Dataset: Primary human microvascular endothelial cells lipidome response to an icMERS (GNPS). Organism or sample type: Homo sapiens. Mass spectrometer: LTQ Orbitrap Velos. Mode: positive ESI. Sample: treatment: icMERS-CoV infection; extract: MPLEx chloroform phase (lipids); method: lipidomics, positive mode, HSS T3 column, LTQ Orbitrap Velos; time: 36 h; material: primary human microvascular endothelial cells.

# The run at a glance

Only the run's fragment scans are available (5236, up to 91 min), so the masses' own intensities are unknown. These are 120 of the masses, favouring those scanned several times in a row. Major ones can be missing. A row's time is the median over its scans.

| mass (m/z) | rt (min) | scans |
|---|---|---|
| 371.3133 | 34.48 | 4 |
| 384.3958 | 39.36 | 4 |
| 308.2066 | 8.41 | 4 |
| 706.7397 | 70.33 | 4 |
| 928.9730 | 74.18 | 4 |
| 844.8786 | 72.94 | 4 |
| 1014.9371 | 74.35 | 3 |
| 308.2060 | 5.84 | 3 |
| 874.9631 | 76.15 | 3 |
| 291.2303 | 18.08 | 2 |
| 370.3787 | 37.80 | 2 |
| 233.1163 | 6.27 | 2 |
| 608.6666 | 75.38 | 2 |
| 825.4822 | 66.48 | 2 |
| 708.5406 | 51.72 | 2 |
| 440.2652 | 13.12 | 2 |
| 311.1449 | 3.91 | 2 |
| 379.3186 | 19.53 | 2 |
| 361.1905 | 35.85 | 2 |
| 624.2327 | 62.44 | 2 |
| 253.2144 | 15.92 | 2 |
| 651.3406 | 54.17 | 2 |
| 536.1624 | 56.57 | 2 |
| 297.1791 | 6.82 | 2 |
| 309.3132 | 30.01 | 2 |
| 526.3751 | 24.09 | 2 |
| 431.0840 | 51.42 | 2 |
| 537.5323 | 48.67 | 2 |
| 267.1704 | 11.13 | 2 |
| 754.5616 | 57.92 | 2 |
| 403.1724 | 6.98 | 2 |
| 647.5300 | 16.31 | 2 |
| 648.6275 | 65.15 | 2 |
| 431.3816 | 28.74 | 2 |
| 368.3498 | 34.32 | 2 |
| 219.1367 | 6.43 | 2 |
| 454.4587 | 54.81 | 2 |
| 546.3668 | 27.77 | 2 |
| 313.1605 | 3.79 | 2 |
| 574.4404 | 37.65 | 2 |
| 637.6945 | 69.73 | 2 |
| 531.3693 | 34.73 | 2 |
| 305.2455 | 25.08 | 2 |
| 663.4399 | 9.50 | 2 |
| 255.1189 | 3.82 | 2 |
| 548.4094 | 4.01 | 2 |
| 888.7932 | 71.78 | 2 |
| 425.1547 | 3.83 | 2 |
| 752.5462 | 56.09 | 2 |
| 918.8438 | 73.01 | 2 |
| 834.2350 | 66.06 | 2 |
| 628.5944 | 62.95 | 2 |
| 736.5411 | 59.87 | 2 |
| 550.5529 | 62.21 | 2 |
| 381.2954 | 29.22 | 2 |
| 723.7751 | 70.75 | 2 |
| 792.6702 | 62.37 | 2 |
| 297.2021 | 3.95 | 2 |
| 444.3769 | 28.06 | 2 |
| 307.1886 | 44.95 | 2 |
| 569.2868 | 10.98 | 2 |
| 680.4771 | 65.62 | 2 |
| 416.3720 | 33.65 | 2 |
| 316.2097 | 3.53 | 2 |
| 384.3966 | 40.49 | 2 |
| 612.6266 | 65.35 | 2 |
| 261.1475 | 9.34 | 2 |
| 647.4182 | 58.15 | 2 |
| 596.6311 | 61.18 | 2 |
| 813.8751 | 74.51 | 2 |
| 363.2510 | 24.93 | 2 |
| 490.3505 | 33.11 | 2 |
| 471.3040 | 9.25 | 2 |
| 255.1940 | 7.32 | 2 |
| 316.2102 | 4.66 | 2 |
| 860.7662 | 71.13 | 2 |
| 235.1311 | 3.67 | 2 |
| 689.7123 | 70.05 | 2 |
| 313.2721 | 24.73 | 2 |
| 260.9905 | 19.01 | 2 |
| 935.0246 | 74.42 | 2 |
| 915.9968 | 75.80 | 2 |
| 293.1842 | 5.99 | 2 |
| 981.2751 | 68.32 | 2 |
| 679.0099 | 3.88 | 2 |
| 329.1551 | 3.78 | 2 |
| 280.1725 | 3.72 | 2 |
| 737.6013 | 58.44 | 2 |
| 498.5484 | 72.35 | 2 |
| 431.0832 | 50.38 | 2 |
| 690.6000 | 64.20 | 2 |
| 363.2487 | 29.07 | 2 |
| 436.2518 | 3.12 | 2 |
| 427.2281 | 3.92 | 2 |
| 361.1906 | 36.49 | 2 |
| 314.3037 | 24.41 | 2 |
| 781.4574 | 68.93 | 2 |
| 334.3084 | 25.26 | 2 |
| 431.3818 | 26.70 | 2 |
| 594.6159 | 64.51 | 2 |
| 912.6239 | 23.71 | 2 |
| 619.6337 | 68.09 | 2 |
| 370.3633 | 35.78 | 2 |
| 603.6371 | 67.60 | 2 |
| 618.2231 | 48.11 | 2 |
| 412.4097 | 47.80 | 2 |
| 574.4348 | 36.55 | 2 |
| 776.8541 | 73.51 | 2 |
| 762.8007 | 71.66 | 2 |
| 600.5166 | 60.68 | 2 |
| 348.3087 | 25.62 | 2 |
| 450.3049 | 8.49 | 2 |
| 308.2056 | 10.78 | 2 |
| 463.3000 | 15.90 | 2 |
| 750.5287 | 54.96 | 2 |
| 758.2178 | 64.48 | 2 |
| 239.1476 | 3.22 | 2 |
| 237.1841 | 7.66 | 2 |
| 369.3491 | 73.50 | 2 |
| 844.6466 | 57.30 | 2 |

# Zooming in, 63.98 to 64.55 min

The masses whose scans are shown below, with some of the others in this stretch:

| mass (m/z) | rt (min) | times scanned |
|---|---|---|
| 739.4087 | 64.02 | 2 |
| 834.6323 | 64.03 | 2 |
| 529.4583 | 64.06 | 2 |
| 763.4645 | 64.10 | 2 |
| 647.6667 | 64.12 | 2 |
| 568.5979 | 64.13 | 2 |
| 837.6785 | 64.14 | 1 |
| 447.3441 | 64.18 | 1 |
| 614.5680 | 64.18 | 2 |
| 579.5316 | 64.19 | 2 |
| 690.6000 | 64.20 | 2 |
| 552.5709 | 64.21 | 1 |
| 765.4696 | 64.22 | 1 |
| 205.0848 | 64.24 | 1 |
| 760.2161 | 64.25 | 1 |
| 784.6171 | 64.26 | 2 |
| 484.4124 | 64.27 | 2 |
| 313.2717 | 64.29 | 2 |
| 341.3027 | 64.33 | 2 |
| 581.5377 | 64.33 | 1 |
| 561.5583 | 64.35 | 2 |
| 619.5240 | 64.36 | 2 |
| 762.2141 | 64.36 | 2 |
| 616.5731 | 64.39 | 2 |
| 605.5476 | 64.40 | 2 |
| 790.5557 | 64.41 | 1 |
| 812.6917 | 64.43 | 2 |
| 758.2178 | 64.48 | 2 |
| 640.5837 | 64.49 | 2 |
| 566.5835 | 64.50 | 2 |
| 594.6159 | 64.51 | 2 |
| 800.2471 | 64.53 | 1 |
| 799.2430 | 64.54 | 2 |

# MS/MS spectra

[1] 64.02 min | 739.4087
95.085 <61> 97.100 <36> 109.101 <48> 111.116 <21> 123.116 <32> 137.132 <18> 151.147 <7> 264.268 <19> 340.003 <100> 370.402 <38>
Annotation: Fragments with one fitting formula: 151.147 C11H19+, 137.132 C10H17+, 123.116 C9H15+, 111.116 C8H15+, 109.101 C8H13+, 97.100 C7H13+, 95.085 C7H11+.

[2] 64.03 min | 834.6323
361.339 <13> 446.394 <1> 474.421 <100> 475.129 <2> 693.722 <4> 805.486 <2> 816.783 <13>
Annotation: The ion is C49H89NO7P+. A better scan would help confirm this.

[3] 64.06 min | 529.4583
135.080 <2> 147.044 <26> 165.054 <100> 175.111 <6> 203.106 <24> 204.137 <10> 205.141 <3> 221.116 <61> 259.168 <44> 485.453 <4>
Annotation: [M+H]+ of C35H60O3; a weak lead is CCCCCCCCCCCCCCCCCCOC(=O)C=Cc1cc(C(C)(C)C)c(O)c(C(C)(C)C)c1 or something close to it.
Annotated peaks:
  147.044 C9H7O2+
  165.054 C9H9O3+
  175.111 C12H15O+
  203.106 C13H15O2+
  221.116 C13H17O3+
  259.168 C17H23O2+

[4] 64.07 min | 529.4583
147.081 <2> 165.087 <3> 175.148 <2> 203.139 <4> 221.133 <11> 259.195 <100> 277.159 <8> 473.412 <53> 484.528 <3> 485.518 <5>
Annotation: The ion is C35H61O3+. A better scan would help confirm this. Much of the strong signal is not assigned to this ion.

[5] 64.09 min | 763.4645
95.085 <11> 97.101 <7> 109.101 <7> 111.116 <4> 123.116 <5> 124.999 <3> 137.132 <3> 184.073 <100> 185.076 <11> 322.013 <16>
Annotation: Fragments with one fitting formula: 109.101 C8H13+, 97.101 C7H13+, 95.085 C7H11+.

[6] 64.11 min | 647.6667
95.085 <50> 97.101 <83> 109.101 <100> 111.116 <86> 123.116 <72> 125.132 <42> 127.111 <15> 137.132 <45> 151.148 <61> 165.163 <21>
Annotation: Formula candidates: C44H87O2+, score 0.82. If right, neutral C44H86O2, [M+H]+. Assuming C44H87O2+: fragments: 165.163 C12H21+, 151.148 C11H19+, 137.132 C10H17+, 127.111 C8H15O+, 125.132 C9H17+, 123.116 C9H15+, 111.116 C8H15+, 109.101 C8H13+, 97.101 C7H13+, 95.085 C7H11+.

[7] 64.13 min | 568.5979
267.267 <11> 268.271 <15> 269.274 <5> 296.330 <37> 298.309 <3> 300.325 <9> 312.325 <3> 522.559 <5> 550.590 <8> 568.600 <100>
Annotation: Mass differences fit H2O to 550.590, C2H6O to 522.559.

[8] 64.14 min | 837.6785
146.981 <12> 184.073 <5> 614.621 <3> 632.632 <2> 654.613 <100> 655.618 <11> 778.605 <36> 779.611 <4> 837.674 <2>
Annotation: Likely formula C47H95N2O6P ([M+Na]+, ion C47H95N2NaO6P+).
Annotated peaks:
  146.981 C2H5NaO4P+
  778.605 C44H86NNaO6P+ (C3H9N lost)
  837.674 precursor

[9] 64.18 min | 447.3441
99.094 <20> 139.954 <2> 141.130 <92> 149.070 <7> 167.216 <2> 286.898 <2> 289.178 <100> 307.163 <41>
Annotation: Ion formula probably C28H47O4+. Much of the strong signal is not assigned to this ion.

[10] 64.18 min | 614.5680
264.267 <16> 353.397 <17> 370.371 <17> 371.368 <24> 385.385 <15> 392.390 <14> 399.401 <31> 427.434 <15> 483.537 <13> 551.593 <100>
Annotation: Ion formula probably C37H76NO5+. A better scan would help confirm this.

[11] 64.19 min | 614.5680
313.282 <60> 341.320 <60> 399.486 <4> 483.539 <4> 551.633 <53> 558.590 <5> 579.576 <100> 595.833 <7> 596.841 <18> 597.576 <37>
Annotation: Ion formula probably C37H76NO5+. A better scan would help confirm this. Much of the strong signal is not assigned to this ion.

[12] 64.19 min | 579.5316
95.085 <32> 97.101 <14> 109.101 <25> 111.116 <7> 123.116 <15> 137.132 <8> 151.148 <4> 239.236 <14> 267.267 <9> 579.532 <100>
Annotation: Ion formula probably C37H71O4+.
Annotated peaks:
  95.085 C7H11+
  97.101 C7H13+
  109.101 C8H13+
  111.116 C8H15+
  123.116 C9H15+
  137.132 C10H17+
  151.148 C11H19+
  239.236 C16H31O+
  267.267 C18H35O+
  579.532 precursor

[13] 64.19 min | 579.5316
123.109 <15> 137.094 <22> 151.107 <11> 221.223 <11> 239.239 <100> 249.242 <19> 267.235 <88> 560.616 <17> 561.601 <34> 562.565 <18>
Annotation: The ion is C37H71O4+. A better scan would help confirm this.

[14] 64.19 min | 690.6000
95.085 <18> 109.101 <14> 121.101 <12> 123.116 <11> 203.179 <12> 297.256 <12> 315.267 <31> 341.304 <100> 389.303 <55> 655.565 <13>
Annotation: Level 3: DG 18:0_22:4 | C43H76O5 | [M+NH4]+.
Annotated peaks:
  95.085 C7H11+
  109.101 C8H13+
  121.101 C9H13+
  123.116 C9H15+
  203.179 C15H23+
  297.256 C22H33+
  315.267 C22H35O+
  341.304 C21H41O3+
  389.303 C25H41O3+
  655.565 C43H75O4+ (H2O + NH3 lost)

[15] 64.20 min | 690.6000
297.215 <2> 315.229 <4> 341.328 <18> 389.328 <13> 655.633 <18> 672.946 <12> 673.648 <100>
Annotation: Likely inorganic or metal-containing ion.

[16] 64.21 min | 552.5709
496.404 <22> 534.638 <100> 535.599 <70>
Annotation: Ion formula probably C36H74NO2+. A better scan would help confirm this.

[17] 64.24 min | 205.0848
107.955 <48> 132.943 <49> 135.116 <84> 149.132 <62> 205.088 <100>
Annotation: Ion formula probably C12H13O3+. A better scan would help confirm this.

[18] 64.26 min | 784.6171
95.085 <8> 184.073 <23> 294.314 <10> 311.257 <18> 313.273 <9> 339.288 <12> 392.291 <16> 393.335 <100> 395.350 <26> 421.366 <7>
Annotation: The ion is C45H87NO7P+. Likely class: Glycerophospholipids.
Annotated peaks:
  95.085 C7H11+
  184.073 C5H15NO4P+
  294.314 C20H40N+
  311.257 C19H35O3+
  313.273 C19H37O3+
  339.288 C21H39O3+
  393.335 C25H45O3+
  395.350 C25H47O3+
  421.366 C27H49O3+

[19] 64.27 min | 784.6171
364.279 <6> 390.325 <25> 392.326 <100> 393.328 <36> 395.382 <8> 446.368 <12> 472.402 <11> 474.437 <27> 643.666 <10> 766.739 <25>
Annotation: Ion formula probably C45H87NO7P+.
Annotated peaks:
  392.326 C21H47NO3P+

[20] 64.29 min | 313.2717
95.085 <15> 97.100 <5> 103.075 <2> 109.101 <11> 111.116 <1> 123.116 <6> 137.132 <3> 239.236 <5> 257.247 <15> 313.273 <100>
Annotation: Probably MG 16:0, C19H38O4, as [M+H-H2O]+.
Annotated peaks:
  95.085 C7H11+
  97.100 C7H13+
  103.075 C5H11O2+
  109.101 C8H13+
  111.116 C8H15+
  123.116 C9H15+ (C10H22O3 lost)
  137.132 C10H17+ (C9H20O3 lost)
  239.236 C16H31O+ (C3H6O2 lost)
  257.247 C16H33O2+ (C3H4O lost)
  313.273 precursor

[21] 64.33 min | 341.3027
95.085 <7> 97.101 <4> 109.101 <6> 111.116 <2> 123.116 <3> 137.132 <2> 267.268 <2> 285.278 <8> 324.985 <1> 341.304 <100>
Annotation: The ion is C21H41O3+.
Annotated peaks:
  95.085 C7H11+
  97.101 C7H13+
  109.101 C8H13+
  111.116 C8H15+
  123.116 C9H15+
  137.132 C10H17+
  267.268 C18H35O+ (C3H6O2 lost)
  285.278 C18H37O2+ (C3H4O lost)
  341.304 precursor

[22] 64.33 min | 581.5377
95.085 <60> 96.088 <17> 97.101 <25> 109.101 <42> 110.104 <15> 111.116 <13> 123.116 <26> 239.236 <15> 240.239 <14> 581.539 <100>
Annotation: Ion formula probably C37H71O4+. What was isolated is the M+2 isotope of that ion.

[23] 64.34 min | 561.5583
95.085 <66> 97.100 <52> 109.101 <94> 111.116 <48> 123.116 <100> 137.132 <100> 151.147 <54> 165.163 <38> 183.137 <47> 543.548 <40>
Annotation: Ion formula probably C38H73O2+.
Annotated peaks:
  95.085 C7H11+
  97.100 C7H13+
  109.101 C8H13+
  111.116 C8H15+
  123.116 C9H15+
  137.132 C10H17+
  151.147 C11H19+
  165.163 C12H21+
  183.137 C11H19O2+
  543.548 C38H71O+ (H2O lost)

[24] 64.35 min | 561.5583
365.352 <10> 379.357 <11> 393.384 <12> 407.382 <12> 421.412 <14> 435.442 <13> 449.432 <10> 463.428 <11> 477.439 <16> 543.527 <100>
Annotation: Ion formula probably C38H73O2+. A better scan would help confirm this. Much of the strong signal is not assigned to this ion.

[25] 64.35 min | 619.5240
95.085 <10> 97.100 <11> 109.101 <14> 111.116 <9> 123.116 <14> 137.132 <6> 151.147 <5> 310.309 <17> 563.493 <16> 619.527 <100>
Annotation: Ion formula probably C37H72NaO5+. Another ion of the same compound would help confirm this.
Annotated peaks:
  95.085 C7H11+
  97.100 C7H13+
  109.101 C8H13+
  111.116 C8H15+
  123.116 C9H15+
  137.132 C10H17+
  151.147 C11H19+
  619.527 precursor

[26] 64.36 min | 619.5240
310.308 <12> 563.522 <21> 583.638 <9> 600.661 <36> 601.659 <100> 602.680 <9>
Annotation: Ion formula probably C37H72NaO5+. Another ion of the same compound would help confirm this.

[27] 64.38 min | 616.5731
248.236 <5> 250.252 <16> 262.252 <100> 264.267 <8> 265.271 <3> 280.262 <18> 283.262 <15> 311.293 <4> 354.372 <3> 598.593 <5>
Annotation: Formula candidates: C39H74N3O2+, score 0.11.

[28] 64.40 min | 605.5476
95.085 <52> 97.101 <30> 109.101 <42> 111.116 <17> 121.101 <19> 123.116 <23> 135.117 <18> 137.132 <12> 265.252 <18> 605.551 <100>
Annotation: The ion is C39H73O4+.
Annotated peaks:
  95.085 C7H11+
  97.101 C7H13+
  109.101 C8H13+
  111.116 C8H15+
  121.101 C9H13+
  123.116 C9H15+
  135.117 C10H15+
  137.132 C10H17+
  265.252 C18H33O+
  605.551 precursor

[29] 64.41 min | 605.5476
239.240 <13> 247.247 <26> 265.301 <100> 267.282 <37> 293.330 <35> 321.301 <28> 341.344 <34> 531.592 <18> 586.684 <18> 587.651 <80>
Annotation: The ion is C39H73O4+. A better scan would help confirm this.

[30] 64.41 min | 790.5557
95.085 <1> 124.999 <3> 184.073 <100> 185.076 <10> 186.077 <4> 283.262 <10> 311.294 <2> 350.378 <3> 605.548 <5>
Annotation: Likely formula C42H80NO10P ([M+H]+, ion C42H81NO10P+).
Annotated peaks:
  184.073 C5H15NO4P+
  283.262 C18H35O2+
  605.548 C39H73O4+ (C3H8NO6P lost)

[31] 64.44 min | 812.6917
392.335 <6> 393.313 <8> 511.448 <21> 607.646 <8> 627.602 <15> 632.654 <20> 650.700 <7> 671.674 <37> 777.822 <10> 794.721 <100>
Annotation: Ion formula probably C48H94NO8+. A better scan would help confirm this. Much of the strong signal is not assigned to this ion.

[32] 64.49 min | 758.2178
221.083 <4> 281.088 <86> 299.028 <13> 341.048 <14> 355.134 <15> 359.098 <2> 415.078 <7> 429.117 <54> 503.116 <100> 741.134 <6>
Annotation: Likely siloxane background ion. A better scan would help confirm this.

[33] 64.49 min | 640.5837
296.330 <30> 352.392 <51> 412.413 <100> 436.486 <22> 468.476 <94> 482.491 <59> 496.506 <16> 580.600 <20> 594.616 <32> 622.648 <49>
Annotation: The ion is C39H78NO5+.
Annotated peaks:
  296.330 C20H42N+
  352.392 C24H50N+
  412.413 C26H54NO2+
  436.486 C30H62N+
  468.476 C30H62NO2+ (C9H16O3 lost)
  482.491 C31H64NO2+ (C8H14O3 lost)
  496.506 C32H66NO2+ (C7H12O3 lost)

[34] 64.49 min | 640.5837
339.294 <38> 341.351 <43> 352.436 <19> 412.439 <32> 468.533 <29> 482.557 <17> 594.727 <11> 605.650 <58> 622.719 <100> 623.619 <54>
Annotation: Ion formula probably C39H78NO5+. Much of the strong signal is not assigned to this ion.

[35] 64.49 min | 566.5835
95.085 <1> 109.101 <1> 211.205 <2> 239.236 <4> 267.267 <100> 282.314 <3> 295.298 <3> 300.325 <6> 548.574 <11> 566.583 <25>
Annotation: Likely formula C37H75NO2 ([M+H]+, ion C37H76NO2+).
Annotated peaks:
  267.267 C18H35O+
  300.325 C19H42NO+
  548.574 C37H74NO+ (H2O lost)
  566.583 precursor

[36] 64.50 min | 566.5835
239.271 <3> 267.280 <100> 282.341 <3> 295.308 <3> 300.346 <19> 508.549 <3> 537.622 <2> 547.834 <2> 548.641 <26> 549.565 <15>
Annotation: Ion formula probably C37H76NO2+. A better scan would help confirm this. Much of the strong signal is not assigned to this ion.

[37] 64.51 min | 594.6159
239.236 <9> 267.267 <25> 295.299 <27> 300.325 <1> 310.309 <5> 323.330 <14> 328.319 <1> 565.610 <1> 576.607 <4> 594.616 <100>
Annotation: Ion formula probably C39H80NO2+. A better scan would help confirm this.
Annotated peaks:
  239.236 C16H31O+
  267.267 C18H35O+
  295.299 C20H39O+
  300.325 C19H42NO+
  310.309 C20H40NO+
  323.330 C22H43O+
  328.319 C20H42NO2+
  576.607 C39H78NO+ (H2O lost)
  594.616 precursor

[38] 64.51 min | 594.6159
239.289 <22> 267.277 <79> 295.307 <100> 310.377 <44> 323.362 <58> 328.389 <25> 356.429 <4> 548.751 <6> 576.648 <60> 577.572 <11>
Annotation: Ion formula probably C39H80NO2+. A better scan would help confirm this.

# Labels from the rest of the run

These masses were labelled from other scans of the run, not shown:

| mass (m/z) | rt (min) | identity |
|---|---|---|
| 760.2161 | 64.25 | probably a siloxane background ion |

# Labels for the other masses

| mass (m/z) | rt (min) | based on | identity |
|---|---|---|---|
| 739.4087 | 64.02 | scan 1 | unlabelled |
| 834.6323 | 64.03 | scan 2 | probably C49H89NO7P+ |
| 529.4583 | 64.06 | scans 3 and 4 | tentatively CCCCCCCCCCCCCCCCCCOC(=O)C=Cc1cc(C(C)(C)C)c(O)c(C(C)(C)C)c1 or an isomer, C35H60O3 [M+H]+, usually a lab contaminant |
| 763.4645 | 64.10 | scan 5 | unlabelled |
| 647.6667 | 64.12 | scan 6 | unlabelled |
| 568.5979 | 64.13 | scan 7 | unlabelled |
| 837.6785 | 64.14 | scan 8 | probably C47H95N2O6P [M+Na]+ |
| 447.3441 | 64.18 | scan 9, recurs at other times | tentatively C28H47O4+ (the spectrum may be mixed) (perhaps background, or a peak's tail) |
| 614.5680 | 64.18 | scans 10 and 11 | tentatively C37H76NO5+ |
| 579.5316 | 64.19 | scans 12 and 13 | tentatively C37H71O4+ |
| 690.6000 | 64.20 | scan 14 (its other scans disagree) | DG 18:0_22:4, C43H76O5 [M+NH4]+ |
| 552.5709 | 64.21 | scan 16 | tentatively C36H74NO2+ |
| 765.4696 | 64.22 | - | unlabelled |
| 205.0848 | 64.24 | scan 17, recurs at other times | tentatively C12H13O3+ (perhaps background, or a peak's tail) |
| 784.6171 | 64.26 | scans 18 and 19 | C45H87NO7P+ |
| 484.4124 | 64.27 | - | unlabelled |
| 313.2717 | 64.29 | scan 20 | likely MG 16:0, C19H38O4 [M+H-H2O]+ |
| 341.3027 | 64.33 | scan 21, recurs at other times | C21H41O3+ (perhaps background, or a peak's tail) |
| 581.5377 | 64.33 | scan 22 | perhaps an isotope peak of C37H71O4+ |
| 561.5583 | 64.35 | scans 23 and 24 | tentatively C38H73O2+ |
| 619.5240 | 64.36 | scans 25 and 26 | tentatively C37H72NaO5+ |
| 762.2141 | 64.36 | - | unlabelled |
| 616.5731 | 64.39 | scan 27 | unlabelled |
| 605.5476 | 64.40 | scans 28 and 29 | C39H73O4+ |
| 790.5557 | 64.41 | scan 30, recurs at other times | probably C42H80NO10P [M+H]+ (perhaps background, or a peak's tail) |
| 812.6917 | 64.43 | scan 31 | tentatively C48H94NO8+ (the spectrum may be mixed) |
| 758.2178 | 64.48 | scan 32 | probably a siloxane background ion |
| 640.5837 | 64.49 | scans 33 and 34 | C39H78NO5+ |
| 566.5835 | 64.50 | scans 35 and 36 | probably C37H75NO2 [M+H]+ |
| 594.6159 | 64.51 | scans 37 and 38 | tentatively C39H80NO2+ |
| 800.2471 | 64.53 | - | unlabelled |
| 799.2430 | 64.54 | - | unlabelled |